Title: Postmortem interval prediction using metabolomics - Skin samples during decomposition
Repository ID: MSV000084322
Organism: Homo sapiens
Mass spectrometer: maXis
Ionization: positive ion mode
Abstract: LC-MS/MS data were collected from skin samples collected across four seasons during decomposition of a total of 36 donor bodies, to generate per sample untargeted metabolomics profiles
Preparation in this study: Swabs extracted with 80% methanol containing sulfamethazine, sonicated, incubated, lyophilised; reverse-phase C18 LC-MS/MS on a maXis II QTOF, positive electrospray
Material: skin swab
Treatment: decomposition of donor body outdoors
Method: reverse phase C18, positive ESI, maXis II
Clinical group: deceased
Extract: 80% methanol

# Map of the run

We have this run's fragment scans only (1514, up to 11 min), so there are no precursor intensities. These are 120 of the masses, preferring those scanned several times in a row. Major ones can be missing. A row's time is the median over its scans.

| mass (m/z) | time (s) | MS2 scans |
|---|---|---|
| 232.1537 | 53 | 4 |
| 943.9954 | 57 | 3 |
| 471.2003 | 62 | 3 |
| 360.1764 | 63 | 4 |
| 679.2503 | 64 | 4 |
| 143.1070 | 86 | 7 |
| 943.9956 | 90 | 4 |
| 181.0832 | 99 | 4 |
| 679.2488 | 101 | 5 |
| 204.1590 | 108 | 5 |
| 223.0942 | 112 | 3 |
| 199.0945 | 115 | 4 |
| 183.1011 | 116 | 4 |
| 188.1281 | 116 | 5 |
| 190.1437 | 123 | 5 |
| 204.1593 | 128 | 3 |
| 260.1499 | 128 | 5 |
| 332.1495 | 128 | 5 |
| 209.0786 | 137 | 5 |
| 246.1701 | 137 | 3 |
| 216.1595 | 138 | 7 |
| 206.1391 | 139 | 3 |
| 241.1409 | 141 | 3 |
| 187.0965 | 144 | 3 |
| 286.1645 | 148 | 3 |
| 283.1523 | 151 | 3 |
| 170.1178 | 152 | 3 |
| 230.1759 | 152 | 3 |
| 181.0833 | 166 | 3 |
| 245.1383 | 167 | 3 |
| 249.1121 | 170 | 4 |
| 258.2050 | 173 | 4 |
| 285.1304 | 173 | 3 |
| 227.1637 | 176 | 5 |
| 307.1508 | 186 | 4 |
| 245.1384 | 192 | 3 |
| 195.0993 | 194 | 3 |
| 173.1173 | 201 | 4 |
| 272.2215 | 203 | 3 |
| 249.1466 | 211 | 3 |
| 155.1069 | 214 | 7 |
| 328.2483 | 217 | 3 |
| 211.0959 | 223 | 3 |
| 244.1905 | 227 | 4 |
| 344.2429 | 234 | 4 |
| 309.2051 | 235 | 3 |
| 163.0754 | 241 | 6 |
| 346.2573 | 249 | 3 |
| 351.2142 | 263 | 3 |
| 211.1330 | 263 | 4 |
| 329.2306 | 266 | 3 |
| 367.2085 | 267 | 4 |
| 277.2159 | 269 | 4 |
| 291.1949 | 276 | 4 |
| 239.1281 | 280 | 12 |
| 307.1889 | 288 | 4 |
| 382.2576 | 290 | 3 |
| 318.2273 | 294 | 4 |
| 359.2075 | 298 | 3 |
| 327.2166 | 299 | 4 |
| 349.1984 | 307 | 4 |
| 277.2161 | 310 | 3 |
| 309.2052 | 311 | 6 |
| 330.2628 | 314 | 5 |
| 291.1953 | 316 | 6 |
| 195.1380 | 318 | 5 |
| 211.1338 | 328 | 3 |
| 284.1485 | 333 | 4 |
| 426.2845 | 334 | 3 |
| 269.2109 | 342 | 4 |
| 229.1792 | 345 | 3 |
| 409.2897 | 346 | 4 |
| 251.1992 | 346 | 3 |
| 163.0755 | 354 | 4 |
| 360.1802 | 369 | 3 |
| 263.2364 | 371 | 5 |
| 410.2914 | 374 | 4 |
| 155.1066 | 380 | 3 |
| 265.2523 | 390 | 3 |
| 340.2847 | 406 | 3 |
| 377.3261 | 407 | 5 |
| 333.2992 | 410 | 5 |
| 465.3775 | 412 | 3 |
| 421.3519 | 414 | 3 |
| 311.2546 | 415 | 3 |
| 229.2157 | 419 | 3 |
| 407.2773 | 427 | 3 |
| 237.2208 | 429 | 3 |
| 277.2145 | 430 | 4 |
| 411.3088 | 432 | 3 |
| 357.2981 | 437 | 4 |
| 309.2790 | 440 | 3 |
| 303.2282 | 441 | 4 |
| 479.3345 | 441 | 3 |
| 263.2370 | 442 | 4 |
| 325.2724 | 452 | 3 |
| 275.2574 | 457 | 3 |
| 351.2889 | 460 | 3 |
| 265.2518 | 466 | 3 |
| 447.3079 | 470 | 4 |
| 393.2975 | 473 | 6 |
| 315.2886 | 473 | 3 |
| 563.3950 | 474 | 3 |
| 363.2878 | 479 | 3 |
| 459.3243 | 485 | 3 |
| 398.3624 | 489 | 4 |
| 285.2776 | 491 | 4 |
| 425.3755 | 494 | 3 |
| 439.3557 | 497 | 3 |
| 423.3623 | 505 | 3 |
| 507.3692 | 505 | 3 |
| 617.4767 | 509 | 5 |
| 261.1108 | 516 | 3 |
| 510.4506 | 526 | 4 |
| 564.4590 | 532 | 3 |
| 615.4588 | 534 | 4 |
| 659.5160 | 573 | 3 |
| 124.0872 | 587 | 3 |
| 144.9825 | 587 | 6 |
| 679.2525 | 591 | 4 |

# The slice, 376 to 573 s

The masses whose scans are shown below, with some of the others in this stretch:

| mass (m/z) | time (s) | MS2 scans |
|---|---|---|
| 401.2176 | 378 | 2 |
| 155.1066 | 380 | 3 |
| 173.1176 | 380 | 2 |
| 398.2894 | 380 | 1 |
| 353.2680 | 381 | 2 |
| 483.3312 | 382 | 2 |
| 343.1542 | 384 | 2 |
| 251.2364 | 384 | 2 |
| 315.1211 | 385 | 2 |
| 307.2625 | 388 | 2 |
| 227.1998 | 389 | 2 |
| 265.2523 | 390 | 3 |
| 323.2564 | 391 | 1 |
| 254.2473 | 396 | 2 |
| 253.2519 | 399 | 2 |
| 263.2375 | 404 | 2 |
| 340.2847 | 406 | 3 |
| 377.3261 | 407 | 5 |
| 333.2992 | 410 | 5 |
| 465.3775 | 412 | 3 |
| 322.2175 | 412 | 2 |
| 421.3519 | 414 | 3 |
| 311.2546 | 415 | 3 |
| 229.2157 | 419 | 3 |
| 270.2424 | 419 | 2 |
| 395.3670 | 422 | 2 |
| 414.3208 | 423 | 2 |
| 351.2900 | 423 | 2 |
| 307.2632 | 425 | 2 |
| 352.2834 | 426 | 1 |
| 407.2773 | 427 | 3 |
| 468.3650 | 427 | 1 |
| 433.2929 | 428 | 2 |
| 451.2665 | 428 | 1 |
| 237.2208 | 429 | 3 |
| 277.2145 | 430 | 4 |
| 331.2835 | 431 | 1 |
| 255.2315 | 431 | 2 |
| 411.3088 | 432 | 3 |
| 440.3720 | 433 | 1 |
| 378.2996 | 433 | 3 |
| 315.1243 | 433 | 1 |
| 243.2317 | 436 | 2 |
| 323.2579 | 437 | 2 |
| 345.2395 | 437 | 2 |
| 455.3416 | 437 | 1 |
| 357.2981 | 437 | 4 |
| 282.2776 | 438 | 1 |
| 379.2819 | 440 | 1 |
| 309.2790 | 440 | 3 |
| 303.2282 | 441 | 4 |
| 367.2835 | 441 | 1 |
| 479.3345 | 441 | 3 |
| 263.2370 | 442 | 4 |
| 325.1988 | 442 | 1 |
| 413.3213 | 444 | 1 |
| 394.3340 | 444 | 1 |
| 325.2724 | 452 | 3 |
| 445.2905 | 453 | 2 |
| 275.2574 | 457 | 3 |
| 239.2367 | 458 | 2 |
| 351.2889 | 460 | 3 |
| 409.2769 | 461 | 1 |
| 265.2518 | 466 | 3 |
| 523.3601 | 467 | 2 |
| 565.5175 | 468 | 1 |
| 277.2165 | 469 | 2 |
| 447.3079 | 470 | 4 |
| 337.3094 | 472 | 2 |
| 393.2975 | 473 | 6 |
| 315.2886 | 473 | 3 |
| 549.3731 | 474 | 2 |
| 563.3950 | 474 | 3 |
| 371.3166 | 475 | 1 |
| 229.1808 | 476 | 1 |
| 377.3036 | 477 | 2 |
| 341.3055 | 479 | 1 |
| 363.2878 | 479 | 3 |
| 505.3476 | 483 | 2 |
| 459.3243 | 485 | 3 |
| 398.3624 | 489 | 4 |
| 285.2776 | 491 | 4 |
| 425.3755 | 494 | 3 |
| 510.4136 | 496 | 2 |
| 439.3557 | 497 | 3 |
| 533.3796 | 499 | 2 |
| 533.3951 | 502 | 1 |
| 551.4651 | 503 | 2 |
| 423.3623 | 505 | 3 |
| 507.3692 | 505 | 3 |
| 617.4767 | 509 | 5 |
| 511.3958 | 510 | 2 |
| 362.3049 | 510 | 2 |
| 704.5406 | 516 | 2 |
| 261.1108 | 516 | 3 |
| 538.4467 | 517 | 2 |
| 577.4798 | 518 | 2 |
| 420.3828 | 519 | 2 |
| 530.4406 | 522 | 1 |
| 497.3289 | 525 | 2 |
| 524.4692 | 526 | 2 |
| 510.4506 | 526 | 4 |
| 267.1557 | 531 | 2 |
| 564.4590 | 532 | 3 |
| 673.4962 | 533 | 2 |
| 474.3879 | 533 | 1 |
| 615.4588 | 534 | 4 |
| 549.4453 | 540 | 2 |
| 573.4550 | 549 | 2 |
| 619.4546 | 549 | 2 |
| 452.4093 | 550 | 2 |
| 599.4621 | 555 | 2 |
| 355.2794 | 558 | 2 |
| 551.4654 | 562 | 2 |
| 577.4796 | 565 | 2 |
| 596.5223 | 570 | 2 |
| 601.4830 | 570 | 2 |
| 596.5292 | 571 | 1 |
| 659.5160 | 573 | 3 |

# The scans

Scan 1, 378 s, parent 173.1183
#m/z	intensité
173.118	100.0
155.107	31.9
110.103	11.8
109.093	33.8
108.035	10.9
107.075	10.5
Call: Losses from the precursor: H2O to 155.107. Composition C9H17O3+; not identified further. This scan alone may not settle the call.

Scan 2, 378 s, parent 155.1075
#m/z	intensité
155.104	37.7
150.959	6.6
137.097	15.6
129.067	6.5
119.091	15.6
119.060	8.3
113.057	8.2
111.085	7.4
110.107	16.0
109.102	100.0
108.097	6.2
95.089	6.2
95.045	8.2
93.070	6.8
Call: Losses from the precursor: H2O to 137.097, CH2O2 to 109.102. Composition C9H15O2+; not identified further. This scan alone may not settle the call. Confidence 0.93.

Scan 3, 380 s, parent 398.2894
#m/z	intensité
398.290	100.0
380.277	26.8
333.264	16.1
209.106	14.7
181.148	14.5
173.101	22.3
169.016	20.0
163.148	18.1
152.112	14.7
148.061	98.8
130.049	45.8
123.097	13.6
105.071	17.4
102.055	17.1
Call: Losses from the precursor: H2O to 380.277. Assigned ions: 380.277 C22H38NO4+, 163.148 C12H19+, 148.061 C5H10NO4+, 130.049 C5H8NO3+, 105.071 C8H9+, 102.055 C4H8NO2+. C22H40NO5+; most likely C22H39NO5 as [M+H]+. No structure assigned. Confidence 0.76.

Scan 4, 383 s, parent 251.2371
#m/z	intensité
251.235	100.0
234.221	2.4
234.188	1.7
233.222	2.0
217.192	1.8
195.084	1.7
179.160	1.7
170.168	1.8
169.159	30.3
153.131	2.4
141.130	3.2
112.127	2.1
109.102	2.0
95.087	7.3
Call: Composition C17H31O+; not identified further. This scan alone may not settle the call. Confidence 0.92.

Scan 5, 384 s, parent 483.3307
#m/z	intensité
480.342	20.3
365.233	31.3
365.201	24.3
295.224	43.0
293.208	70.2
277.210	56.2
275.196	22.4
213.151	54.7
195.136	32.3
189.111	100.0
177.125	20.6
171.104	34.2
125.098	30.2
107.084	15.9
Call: Formula: undetermined. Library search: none.

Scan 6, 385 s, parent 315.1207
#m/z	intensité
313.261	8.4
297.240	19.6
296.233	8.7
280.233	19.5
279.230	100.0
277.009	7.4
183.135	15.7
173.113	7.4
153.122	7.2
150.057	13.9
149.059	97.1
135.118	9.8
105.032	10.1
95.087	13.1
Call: Tentative composition C18H19O5+. This scan alone may not settle the call. Some main peaks are unassigned, so the spectrum may be mixed.

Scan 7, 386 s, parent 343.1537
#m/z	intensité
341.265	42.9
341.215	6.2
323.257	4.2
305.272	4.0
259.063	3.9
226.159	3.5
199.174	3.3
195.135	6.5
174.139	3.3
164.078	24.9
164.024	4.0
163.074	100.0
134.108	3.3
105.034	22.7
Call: Fragment formulas: 163.074 C10H11O2+, 105.034 C7H5O+. Likely Di(propylene glycol) dibenzoate, CC(COCC(C)OC(=O)c1ccccc1)OC(=O)c1ccccc1 (C20H22O5, [M+H]+). Confidence 0.71.
Structure candidates for C20H22O5 [M+H]+, most likely first: Di(propylene glycol) dibenzoate, CC(COCC(C)OC(=O)c1ccccc1)OC(=O)c1ccccc1, p=0.71; 2-(2-benzoyloxypropoxy)propyl benzoate, CC(COC(=O)c1ccccc1)OCC(C)OC(=O)c1ccccc1, p=0.09; 3-(3-benzoyloxypropoxy)propyl benzoate, O=C(OCCCOCCCOC(=O)c1ccccc1)c1ccccc1, p=0.06; something else, p=0.14

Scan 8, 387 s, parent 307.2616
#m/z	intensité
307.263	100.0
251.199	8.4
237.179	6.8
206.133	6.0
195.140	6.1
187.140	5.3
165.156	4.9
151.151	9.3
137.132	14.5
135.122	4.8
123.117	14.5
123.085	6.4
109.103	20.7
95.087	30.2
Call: Fragment formulas: 123.117 C9H15+, 109.103 C8H13+, 95.087 C7H11+. Composition C20H35O2+; not identified further. Confidence 0.99.

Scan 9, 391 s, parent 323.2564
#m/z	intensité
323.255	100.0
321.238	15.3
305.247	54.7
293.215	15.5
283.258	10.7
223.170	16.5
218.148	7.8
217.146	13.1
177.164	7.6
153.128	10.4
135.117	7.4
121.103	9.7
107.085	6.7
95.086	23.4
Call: Assigned product ions: 305.247 C20H33O2+, 223.170 C14H23O2+, 95.086 C7H11+. Composition C20H35O3+; not identified further. Confidence 0.96.

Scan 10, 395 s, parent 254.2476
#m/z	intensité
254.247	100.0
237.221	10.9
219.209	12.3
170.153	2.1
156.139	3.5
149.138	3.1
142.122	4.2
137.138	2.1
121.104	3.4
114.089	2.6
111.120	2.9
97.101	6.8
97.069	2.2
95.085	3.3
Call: Assigned ions: 237.221 C16H29O+, 219.209 C16H27+. Composition C16H32NO+; not identified further. Confidence 0.98.

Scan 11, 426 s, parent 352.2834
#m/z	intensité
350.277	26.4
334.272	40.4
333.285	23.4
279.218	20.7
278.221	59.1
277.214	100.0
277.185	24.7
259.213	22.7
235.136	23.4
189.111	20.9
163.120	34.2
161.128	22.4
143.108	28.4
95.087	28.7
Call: Losses from the precursor: H2O to 334.272. By mass alone: 143.108 C8H15O2+, 95.087 C7H11+. Formula: undetermined. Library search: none.

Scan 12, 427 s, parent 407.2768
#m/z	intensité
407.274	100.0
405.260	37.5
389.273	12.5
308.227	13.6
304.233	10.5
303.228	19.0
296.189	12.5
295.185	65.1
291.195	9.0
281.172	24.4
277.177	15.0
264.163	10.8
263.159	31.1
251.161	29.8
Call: Tentative composition C22H40NaO5+. Another ion of the same compound would help confirm this. Confidence 0.60.

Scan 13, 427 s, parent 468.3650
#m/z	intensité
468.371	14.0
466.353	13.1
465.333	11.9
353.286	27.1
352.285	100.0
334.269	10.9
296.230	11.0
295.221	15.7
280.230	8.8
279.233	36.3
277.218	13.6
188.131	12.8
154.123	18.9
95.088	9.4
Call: Tentative composition C27H50NO5+. This scan alone may not settle the call. Confidence 0.76.

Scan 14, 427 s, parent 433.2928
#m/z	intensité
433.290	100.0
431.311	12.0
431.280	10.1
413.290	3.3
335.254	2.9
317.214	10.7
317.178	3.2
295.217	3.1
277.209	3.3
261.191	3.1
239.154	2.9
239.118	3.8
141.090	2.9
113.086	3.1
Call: Tentative composition C24H42NaO5+. Another ion of the same compound would help confirm this.

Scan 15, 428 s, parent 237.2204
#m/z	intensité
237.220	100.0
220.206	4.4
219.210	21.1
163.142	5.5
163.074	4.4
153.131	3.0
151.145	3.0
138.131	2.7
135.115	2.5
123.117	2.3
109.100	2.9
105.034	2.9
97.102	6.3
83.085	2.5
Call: Fragments: 219.210 C16H27+, 123.117 C9H15+, 109.100 C8H13+, 97.102 C7H13+, 83.085 C6H11+. Composition C16H29O+; not identified further. Confidence 0.98.

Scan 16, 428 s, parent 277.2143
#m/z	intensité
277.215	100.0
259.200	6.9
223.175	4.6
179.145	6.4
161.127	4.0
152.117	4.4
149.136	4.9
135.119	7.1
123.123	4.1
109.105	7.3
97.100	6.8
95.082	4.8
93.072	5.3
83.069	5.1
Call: Composition C18H29O2+; not identified further. This scan alone may not settle the call.

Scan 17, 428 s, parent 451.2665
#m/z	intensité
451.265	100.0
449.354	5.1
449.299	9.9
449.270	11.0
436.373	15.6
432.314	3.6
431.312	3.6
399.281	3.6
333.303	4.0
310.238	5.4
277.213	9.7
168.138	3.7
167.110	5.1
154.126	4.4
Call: Tentative composition C23H40NaO7+. Another ion of the same compound would help confirm this.

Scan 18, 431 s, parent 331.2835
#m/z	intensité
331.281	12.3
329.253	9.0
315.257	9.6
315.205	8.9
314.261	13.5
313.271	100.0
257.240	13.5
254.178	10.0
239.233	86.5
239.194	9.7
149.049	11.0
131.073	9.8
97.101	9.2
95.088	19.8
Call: C19H39O4+; most likely C19H38O4 as [M+H]+. No structure assigned.

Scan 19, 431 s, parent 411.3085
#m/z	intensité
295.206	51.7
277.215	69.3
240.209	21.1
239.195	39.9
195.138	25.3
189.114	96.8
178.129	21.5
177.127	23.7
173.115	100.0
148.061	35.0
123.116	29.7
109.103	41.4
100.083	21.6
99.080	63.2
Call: Tentative composition C24H43O5+. This scan alone may not settle the call. Confidence 0.73.

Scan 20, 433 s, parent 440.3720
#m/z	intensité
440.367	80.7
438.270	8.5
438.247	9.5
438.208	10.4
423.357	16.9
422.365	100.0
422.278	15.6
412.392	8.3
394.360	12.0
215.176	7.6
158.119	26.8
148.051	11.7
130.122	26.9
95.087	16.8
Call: Losses from the precursor: H2O to 422.365. Ranked ion formulas (unconfirmed): C26H50NO4+ 0.92. Top candidate: [M+H]+ of C26H49NO4. Under C26H50NO4+: peaks explained: 422.365 C26H48NO3+, 158.119 C8H16NO2+, 130.122 C7H16NO+, 95.087 C7H11+. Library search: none.

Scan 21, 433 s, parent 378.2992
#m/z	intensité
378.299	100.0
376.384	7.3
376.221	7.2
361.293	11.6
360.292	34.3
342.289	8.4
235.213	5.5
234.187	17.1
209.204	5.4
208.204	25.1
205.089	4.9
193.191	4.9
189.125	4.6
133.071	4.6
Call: Losses from the precursor: H2O to 360.292. Tentative composition C23H40NO3+.

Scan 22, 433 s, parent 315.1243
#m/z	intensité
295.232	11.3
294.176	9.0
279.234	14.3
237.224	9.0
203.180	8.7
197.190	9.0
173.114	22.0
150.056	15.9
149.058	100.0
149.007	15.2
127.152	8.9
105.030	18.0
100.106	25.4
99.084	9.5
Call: Tentative composition C18H19O5+. This scan alone may not settle the call. Some main peaks are unassigned, so the spectrum may be mixed.

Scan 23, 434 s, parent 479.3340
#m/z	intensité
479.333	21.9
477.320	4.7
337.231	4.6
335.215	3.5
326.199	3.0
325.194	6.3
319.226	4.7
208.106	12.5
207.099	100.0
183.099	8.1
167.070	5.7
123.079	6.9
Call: Fragments: 319.226 C18H32NaO3+, 183.099 C8H16NaO3+, 167.070 C9H11O3+. C26H48NaO6+; most likely C26H48O6 as [M+Na]+. No structure assigned. Confidence 0.82.

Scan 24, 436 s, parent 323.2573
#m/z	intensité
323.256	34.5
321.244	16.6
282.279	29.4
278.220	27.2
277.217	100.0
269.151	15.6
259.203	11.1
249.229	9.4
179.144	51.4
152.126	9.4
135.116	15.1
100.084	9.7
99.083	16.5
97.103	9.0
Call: Losses from the precursor: C2H6O to 277.217. Assigned product ions: 277.217 C18H29O2+, 179.144 C12H19O+, 135.116 C10H15+. C20H35O3+; most likely C20H34O3 as [M+H]+. No structure assigned. Confidence 0.76.

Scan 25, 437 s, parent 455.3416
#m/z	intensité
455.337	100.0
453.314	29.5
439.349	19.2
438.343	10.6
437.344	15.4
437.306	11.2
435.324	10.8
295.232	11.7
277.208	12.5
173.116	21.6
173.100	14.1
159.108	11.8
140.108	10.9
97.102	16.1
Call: By mass alone: 97.102 C7H13+. Formula: undetermined. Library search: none.

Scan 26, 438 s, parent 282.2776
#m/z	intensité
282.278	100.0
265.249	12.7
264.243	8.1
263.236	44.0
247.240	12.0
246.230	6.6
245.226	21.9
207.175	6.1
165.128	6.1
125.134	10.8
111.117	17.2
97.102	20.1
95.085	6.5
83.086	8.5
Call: Losses from the precursor: H2O + NH3 to 247.240. Composition C18H36NO+; not identified further. This scan alone may not settle the call.

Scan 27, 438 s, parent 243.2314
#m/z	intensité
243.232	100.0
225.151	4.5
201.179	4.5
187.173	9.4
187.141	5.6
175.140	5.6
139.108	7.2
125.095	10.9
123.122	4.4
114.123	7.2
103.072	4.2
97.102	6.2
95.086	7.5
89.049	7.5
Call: Fragment formulas: 125.095 C8H13O+, 97.102 C7H13+, 95.086 C7H11+. Tentative composition C15H31O2+.

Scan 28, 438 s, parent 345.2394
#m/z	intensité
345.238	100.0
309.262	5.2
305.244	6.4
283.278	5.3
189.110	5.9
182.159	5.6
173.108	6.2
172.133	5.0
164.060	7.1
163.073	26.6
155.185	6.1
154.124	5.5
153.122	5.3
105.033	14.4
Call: Comes out with scan 24, and the two masses fit one molecule, C20H34O3, as [M+H]+ there and [M+Na]+ here. So this ion is probably C20H34NaO3+.

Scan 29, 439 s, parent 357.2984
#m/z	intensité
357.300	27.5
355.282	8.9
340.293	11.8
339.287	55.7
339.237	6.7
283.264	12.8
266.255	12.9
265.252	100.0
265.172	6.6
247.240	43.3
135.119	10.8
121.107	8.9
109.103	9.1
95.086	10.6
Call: The precursor loses H2O (water) to 339.287. Level 3: C21H40O4 | [M+H]+ | MG 18:1 or isomer.

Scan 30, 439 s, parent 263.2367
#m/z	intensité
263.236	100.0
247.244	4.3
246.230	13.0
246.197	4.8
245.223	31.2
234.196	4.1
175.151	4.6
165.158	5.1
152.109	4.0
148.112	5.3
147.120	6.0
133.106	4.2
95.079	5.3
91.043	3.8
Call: Composition C18H31O+; not identified further. This scan alone may not settle the call.

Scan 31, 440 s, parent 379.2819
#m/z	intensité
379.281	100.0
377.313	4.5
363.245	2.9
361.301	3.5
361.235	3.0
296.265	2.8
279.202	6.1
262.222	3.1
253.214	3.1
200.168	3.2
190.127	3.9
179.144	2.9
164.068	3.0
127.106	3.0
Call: Comes out with scan 29, and together they fit one molecule, C21H40O4, as [M+H]+ there and [M+Na]+ here. So this ion is probably C21H40NaO4+.

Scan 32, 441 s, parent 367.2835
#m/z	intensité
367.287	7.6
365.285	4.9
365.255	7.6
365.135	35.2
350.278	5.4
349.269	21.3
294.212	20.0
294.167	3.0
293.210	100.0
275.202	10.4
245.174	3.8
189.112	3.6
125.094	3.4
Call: Tentative composition C22H39O4+. Confidence 0.58.

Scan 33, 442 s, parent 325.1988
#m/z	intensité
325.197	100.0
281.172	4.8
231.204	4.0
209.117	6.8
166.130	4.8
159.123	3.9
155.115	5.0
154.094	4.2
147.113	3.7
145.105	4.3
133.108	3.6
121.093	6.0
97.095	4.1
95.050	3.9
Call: Tentative composition C16H30NaO5+. Another ion of the same compound would help confirm this.

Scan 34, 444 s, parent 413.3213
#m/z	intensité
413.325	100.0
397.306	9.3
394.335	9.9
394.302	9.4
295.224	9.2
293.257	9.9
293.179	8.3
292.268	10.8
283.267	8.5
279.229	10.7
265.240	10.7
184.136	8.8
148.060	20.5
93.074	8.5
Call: Tentative composition C22H46NaO5+. Another ion of the same compound would help confirm this.

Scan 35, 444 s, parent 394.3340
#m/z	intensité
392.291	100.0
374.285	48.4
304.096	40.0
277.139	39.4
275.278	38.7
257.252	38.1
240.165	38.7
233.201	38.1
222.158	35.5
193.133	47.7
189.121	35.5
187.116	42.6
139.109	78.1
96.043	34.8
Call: Tentative composition C24H44NO3+. This scan alone may not settle the call. Some main peaks are unassigned, so the spectrum may be mixed.

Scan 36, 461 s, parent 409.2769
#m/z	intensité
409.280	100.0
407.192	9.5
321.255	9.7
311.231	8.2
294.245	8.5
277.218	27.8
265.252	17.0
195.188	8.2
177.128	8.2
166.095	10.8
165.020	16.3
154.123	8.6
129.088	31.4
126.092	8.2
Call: Ranked ion formulas (unconfirmed): C21H37N4O4+ 0.11. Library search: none.

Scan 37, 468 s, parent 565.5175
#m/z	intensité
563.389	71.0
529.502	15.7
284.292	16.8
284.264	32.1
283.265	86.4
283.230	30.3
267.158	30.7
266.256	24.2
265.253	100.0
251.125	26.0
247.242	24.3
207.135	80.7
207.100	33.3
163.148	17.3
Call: Losses from the precursor: 2 H2O to 529.502. Tentative composition C36H69O4+.

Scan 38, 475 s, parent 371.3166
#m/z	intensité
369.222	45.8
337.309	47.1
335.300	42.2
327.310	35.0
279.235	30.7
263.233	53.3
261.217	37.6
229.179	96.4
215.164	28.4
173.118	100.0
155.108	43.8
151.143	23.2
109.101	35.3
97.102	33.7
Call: By mass alone: 155.108 C9H15O2+, 97.102 C7H13+. Formula: undetermined. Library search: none.

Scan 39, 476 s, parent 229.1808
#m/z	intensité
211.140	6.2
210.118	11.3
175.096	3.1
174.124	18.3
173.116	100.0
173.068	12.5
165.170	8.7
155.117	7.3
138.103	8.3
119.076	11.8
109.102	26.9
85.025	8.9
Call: C13H25O3+; most likely C13H24O3 as [M+H]+. No structure assigned. This scan alone may not settle the call. Confidence 0.90.

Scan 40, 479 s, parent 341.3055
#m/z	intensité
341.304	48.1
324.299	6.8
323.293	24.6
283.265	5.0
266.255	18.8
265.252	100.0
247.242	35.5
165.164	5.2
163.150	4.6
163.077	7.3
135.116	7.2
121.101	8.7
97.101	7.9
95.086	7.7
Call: Fragments: 323.293 C21H39O2+, 265.252 C18H33O+, 247.242 C18H31+, 121.101 C9H13+. Composition C21H41O3+; not identified further. Confidence 1.00.

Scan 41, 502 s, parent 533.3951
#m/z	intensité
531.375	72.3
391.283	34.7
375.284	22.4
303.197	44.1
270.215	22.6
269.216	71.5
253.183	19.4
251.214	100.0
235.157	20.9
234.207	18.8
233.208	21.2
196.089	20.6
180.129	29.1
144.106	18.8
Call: Formula: undetermined. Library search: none.

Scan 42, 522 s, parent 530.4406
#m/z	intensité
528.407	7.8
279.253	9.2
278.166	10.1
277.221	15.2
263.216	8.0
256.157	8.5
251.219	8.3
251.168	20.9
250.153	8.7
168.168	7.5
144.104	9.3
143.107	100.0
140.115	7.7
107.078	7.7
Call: Fragments: 256.157 C13H22NO4+, 143.107 C8H15O2+. Tentative composition C30H60NO6+. Confidence 0.75.

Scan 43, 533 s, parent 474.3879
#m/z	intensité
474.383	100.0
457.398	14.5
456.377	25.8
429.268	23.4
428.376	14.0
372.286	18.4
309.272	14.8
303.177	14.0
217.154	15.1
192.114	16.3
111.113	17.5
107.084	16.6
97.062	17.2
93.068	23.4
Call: Losses from the precursor: H2O to 456.377. Formula: undetermined. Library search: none.

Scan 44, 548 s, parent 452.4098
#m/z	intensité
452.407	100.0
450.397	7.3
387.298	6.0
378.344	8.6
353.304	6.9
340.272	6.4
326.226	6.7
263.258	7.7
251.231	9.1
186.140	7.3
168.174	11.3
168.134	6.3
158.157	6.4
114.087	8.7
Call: By mass alone: 168.174 C11H22N+. Formula: undetermined. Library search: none.

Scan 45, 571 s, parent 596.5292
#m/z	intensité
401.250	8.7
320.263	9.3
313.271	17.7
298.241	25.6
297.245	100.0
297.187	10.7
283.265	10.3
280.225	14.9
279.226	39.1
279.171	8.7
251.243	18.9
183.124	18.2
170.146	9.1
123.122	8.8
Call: Tentative composition C36H70NO5+. This scan alone may not settle the call. Confidence 0.71.

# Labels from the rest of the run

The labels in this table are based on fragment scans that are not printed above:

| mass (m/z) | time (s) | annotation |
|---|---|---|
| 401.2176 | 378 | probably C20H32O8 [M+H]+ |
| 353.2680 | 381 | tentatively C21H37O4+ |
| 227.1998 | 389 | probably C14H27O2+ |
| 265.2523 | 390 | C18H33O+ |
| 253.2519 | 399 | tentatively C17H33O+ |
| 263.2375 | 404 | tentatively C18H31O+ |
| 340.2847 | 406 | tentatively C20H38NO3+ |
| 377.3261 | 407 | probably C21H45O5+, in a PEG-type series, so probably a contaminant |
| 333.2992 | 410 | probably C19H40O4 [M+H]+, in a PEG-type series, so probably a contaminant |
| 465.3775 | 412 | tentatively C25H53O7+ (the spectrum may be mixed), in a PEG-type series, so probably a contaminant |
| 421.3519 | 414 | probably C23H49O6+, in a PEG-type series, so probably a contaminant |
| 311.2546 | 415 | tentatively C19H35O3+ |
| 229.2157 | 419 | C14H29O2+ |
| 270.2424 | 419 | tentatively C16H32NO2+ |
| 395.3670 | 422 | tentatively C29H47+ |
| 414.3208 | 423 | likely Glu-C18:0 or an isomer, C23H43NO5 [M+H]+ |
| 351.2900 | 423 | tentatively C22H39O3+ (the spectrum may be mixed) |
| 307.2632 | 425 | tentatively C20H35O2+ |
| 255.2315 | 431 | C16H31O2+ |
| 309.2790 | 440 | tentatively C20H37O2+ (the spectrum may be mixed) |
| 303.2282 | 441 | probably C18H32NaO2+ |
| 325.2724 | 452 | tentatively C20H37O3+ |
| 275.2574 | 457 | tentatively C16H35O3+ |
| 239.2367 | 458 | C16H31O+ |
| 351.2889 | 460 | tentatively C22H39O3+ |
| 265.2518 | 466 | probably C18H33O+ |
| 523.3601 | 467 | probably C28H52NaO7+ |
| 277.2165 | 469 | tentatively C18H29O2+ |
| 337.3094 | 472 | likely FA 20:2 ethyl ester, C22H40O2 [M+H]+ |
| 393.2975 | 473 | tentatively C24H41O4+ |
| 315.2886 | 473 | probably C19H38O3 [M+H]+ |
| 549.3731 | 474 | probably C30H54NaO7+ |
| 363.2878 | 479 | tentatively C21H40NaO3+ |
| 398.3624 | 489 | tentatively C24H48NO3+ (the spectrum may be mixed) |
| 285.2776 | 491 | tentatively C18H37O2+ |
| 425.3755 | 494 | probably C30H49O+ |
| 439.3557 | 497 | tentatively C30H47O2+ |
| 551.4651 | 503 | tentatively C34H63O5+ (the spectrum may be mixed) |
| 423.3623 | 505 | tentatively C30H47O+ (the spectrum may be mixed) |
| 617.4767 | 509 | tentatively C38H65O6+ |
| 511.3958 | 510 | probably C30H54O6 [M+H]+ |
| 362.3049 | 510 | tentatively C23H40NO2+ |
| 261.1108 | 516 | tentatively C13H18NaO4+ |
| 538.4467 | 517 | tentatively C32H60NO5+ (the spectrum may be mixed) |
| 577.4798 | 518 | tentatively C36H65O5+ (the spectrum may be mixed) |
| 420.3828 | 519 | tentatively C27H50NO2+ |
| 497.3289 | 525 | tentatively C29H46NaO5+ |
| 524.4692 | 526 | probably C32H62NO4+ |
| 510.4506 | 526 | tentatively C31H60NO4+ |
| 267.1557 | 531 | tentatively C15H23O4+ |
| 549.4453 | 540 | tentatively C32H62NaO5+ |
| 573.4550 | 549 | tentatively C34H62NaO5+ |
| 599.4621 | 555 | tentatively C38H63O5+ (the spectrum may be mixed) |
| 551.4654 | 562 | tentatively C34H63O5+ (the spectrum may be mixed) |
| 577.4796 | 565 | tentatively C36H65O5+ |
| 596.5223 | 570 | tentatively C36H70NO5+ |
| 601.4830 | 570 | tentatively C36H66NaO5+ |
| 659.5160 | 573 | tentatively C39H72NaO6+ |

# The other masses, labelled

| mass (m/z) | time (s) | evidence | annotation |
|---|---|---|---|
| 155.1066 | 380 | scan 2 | probably C9H15O2+ |
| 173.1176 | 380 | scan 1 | probably C9H17O3+ |
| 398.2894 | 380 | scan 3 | probably C22H39NO5 [M+H]+ |
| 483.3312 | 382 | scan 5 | unknown |
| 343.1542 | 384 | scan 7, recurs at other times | likely Di(propylene glycol) dibenzoate, C20H22O5 [M+H]+, usually a lab contaminant (perhaps background, or a peak's tail) |
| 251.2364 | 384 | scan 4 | probably C17H31O+ |
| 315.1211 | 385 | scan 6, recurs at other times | tentatively C18H19O5+ (the spectrum may be mixed) (perhaps background, or a peak's tail) |
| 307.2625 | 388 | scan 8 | C20H35O2+ |
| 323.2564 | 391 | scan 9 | C20H35O3+ |
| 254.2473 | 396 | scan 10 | C16H32NO+ |
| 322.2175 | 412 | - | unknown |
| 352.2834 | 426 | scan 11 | unknown |
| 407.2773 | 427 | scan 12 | tentatively C22H40NaO5+ |
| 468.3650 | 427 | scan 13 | tentatively C27H50NO5+ |
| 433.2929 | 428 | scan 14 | tentatively C24H42NaO5+ |
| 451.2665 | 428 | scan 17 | tentatively C23H40NaO7+ |
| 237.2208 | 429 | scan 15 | C16H29O+ |
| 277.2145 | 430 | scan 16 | probably C18H29O2+ |
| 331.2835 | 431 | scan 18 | probably C19H38O4 [M+H]+ |
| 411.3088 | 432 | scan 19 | tentatively C24H43O5+ |
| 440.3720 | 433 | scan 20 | unknown |
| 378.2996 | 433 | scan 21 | tentatively C23H40NO3+ |
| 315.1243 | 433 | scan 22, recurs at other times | tentatively C18H19O5+ (the spectrum may be mixed) (perhaps background, or a peak's tail) |
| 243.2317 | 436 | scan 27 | tentatively C15H31O2+ |
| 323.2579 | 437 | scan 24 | probably C20H34O3 [M+H]+ |
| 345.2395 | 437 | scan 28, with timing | probably [M+Na]+ of the molecule that gives 323.2579 (C20H34O3) |
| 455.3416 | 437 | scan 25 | unknown |
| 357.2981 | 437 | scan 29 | tentatively MG 18:1 or an isomer, C21H40O4 [M+H]+ |
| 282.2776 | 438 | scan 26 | probably C18H36NO+ |
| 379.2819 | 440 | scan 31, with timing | probably [M+Na]+ of the molecule that gives 357.2981 (tentatively MG 18:1 or an isomer) |
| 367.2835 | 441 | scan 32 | tentatively C22H39O4+ |
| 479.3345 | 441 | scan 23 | probably C26H48O6 [M+Na]+ |
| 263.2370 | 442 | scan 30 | probably C18H31O+ |
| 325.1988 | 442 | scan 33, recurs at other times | tentatively C16H30NaO5+ (perhaps background, or a peak's tail) |
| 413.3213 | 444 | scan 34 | tentatively C22H46NaO5+ |
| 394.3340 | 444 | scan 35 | tentatively C24H44NO3+ (the spectrum may be mixed) |
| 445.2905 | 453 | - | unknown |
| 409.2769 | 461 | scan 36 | unknown |
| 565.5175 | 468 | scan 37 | tentatively C36H69O4+ |
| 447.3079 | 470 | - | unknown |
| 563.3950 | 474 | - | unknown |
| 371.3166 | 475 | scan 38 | unknown |
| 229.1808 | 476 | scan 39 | probably C13H24O3 [M+H]+ |
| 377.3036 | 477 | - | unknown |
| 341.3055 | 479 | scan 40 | C21H41O3+ |
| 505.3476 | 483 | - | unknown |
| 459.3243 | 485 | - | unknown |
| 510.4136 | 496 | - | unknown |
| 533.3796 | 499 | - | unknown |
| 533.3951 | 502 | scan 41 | unknown |
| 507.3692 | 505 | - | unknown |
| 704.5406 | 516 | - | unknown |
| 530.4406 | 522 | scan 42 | tentatively C30H60NO6+ |
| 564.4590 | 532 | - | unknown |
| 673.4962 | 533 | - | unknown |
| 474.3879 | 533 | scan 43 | unknown |
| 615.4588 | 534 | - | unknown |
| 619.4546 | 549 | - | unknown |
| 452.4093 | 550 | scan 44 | unknown |
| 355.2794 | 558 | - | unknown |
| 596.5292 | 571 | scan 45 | tentatively C36H70NO5+ |

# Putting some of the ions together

- At 437 s, 2 masses probably come from one molecule, C20H34O3: 323.2579 [M+H]+ and 345.2395 [M+Na]+.
- At 437 s, 2 masses probably come from one molecule, tentatively MG 18:1 or an isomer (C21H40O4): 357.2981 [M+H]+ and 379.2819 [M+Na]+.